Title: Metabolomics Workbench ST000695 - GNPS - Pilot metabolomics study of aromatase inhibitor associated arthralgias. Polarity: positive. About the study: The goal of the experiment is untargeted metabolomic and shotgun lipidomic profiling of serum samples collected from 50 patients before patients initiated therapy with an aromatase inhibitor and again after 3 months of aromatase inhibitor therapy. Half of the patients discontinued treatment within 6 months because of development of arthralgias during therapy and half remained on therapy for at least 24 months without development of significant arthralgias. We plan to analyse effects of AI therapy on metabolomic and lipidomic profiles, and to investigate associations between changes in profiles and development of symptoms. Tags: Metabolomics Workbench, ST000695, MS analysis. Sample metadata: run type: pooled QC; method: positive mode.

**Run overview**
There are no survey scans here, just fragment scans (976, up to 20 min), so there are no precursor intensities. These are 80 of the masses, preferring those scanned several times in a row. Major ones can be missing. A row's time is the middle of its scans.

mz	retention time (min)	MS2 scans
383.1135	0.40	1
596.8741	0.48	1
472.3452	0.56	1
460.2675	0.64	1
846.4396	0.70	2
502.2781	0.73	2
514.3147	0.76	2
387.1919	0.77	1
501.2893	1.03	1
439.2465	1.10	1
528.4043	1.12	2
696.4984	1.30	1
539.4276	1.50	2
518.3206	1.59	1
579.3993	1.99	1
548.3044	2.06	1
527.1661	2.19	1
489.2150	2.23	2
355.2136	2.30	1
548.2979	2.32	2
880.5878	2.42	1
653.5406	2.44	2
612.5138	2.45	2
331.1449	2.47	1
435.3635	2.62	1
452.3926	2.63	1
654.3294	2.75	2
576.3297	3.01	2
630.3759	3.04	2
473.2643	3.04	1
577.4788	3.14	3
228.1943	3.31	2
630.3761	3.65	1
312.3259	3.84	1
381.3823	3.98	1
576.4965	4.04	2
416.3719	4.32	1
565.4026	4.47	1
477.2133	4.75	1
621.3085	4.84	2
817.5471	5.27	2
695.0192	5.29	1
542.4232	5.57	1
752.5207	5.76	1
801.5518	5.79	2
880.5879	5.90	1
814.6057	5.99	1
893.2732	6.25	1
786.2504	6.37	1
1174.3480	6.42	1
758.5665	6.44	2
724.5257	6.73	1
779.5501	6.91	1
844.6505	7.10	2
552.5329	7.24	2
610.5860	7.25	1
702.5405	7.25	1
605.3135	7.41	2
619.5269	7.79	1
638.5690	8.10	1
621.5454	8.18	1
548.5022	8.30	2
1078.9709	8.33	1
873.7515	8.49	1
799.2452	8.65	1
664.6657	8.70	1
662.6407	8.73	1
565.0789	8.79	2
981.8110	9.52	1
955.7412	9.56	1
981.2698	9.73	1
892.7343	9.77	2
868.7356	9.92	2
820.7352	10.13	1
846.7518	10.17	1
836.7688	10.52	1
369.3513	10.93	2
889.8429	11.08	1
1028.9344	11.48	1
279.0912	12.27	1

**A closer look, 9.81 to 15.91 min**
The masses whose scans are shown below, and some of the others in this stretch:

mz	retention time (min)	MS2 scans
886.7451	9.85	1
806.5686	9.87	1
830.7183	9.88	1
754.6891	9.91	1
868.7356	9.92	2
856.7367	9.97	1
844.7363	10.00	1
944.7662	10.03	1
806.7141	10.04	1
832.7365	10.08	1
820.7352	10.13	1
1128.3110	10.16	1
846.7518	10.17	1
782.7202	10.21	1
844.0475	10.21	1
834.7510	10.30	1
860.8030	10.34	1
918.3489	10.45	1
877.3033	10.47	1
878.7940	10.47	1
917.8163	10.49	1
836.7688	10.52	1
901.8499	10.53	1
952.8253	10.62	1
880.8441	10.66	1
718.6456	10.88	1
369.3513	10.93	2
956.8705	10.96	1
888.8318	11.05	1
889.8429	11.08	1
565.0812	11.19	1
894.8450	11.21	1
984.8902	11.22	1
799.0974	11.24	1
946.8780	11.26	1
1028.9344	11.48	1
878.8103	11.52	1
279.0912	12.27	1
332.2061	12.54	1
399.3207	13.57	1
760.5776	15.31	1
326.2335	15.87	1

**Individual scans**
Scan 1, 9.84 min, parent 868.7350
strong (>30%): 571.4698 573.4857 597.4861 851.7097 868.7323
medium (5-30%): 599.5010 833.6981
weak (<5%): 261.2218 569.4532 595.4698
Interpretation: Level 3: TG 52:6 | C55H94O6 | [M+NH4]+.
Assigned peaks:
868.7323: C55H98NO6+ (precursor)
851.7097: C55H95O6+ loss of NH3
597.4861: C39H65O4+
261.2218: C18H29O+

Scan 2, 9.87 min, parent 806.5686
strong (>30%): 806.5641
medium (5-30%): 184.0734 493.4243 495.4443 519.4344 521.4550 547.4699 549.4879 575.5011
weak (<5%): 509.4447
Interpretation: Level 3: PC 38:6 | C46H80NO8P | [M+H]+.
Assigned peaks:
806.5641: C46H81NO8P+ (precursor)
549.4879: C35H65O4+
521.4550: C33H61O4+
493.4243: C31H57O4+
184.0734: C5H15NO4P+

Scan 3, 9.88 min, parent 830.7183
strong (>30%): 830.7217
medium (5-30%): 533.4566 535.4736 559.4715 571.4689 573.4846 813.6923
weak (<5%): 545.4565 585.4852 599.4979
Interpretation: Level 3: TG 49:4 | C52H92O6 | [M+NH4]+.
Assigned peaks:
830.7217: C52H96NO6+ (precursor)
559.4715: C36H63O4+
545.4565: C35H61O4+
535.4736: C34H63O4+
533.4566: C34H61O4+

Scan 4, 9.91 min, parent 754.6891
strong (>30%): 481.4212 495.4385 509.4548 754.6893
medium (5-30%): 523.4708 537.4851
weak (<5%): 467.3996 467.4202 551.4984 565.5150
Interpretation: [M+NH4]+ of TG 43:0, C46H88O6 (rule-based lipid annotation).
Assigned peaks:
754.6893: C46H92NO6+ (precursor)
523.4708: C33H63O4+
509.4548: C32H61O4+

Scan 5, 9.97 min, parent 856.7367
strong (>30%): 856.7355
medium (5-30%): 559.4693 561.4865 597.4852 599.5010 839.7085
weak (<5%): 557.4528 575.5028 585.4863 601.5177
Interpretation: triacylglycerol; TG 51:5; C54H94O6; [M+NH4]+.
Assigned peaks:
856.7355: C54H98NO6+ (precursor)
601.5177: C39H69O4+
585.4863: C38H65O4+
575.5028: C37H67O4+
561.4865: C36H65O4+

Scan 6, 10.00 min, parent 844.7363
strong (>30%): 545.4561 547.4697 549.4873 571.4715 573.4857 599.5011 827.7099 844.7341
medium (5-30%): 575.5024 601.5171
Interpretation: triacylglycerol; TG 50:4; C53H94O6; [M+NH4]+.
Assigned peaks:
844.7341: C53H98NO6+ (precursor)
827.7099: C53H95O6+ loss of NH3
575.5024: C37H67O4+
571.4715: C37H63O4+
549.4873: C35H65O4+
545.4561: C35H61O4+

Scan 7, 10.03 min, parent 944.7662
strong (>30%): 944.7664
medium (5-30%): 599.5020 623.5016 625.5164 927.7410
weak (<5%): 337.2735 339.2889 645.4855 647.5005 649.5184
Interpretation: triacylglycerol; TG 58:10; C61H98O6; [M+NH4]+. Only the total of carbons and double bonds is known.
Assigned peaks:
944.7664: C61H102NO6+ (precursor)
927.7410: C61H99O6+ loss of NH3
649.5184: C43H69O4+
623.5016: C41H67O4+
599.5020: C39H67O4+
339.2889: C21H39O3+
337.2735: C21H37O3+

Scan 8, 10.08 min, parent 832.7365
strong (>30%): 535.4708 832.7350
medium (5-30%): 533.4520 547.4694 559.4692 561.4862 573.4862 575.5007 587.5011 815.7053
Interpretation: [M+NH4]+ of TG 49:3, C52H94O6 (rule-based lipid annotation).
Assigned peaks:
832.7350: C52H98NO6+ (precursor)
573.4862: C37H65O4+
561.4862: C36H65O4+
535.4708: C34H63O4+

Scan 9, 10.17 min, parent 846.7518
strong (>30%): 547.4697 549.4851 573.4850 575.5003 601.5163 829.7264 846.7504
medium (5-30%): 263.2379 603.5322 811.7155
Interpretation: Level 3: TG 50:3 | C53H96O6 | [M+NH4]+.
Assigned peaks:
846.7504: C53H100NO6+ (precursor)
829.7264: C53H97O6+ loss of NH3
811.7155: C53H95O5+ loss of H2O + NH3
263.2379: C18H31O+

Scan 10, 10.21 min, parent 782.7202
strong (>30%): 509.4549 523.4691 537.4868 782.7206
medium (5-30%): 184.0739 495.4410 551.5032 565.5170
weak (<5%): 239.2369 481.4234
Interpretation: Lipid: TG 45:0 (C48H92O6, [M+NH4]+).
Assigned peaks:
782.7206: C48H96NO6+ (precursor)
551.5032: C35H67O4+
537.4868: C34H65O4+
509.4549: C32H61O4+
495.4410: C31H59O4+

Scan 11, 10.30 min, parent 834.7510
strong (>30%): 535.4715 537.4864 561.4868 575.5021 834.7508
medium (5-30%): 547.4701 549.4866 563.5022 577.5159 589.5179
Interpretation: [M+NH4]+ of TG 49:2, C52H96O6 (rule-based lipid annotation).
Assigned peaks:
834.7508: C52H100NO6+ (precursor)
589.5179: C38H69O4+
575.5021: C37H67O4+
563.5022: C36H67O4+
561.4868: C36H65O4+
549.4866: C35H65O4+
537.4864: C34H65O4+
535.4715: C34H63O4+

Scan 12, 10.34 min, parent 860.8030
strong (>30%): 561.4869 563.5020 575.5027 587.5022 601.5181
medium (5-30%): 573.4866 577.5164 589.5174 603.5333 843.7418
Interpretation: Ion formula probably C55H106NO5+.
Assigned peaks:
603.5333: C39H71O4+
589.5174: C38H69O4+
575.5027: C37H67O4+
563.5020: C36H67O4+
561.4869: C36H65O4+

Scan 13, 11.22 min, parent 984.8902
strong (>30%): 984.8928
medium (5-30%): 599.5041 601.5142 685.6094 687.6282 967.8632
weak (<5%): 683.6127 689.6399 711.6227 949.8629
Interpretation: Composition C63H118NO6+; not identified further. This scan alone may not settle the call. Confidence 0.96.
Assigned peaks:
984.8928: C63H118NO6+ (precursor)
949.8629: C63H113O5+ loss of H2O + NH3
687.6282: C45H83O4+
599.5041: C39H67O4+

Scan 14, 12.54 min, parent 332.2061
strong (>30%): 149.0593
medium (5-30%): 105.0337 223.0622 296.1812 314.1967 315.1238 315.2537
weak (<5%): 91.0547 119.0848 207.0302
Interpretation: Formula: undetermined. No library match.

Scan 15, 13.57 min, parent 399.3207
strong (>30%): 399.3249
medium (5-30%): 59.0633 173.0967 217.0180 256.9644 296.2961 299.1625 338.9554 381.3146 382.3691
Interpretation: Ion formula probably C22H43N2O4+. The call may need more than this one scan.

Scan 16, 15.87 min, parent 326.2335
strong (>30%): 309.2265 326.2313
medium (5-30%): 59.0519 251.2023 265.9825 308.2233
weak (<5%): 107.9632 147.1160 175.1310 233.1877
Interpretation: Ion formula probably C18H32NO4+. The call may need more than this one scan.

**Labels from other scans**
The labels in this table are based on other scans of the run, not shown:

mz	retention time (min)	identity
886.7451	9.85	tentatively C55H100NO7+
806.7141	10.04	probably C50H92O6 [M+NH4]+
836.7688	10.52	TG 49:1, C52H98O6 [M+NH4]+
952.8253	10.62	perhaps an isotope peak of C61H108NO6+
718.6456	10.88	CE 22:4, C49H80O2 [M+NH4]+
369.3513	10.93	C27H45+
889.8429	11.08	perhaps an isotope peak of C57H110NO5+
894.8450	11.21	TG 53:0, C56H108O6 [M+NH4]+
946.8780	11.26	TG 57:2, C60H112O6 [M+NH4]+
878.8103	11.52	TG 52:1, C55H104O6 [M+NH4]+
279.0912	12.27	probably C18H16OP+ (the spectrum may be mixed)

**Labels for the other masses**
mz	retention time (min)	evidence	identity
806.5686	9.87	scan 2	PC 38:6, C46H80NO8P [M+H]+
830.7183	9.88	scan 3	TG 49:4, C52H92O6 [M+NH4]+
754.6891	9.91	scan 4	TG 43:0, C46H88O6 [M+NH4]+
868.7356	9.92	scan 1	TG 52:6, C55H94O6 [M+NH4]+
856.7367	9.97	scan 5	TG 51:5, C54H94O6 [M+NH4]+
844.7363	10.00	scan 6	TG 50:4, C53H94O6 [M+NH4]+
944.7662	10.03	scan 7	TG 58:10, C61H98O6 [M+NH4]+
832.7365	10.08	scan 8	TG 49:3, C52H94O6 [M+NH4]+
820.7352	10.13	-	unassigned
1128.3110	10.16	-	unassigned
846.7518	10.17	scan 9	TG 50:3, C53H96O6 [M+NH4]+
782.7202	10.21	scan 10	TG 45:0, C48H92O6 [M+NH4]+
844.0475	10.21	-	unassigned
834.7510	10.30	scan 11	TG 49:2, C52H96O6 [M+NH4]+
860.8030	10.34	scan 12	tentatively C55H106NO5+
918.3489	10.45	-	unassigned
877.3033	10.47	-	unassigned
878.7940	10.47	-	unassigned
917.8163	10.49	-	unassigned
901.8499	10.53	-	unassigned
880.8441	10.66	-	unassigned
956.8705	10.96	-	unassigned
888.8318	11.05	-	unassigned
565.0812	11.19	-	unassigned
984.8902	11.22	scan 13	probably C63H118NO6+
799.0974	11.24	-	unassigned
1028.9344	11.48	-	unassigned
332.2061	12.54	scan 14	unassigned
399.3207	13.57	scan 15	tentatively C22H43N2O4+
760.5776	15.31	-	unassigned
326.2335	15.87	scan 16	tentatively C18H32NO4+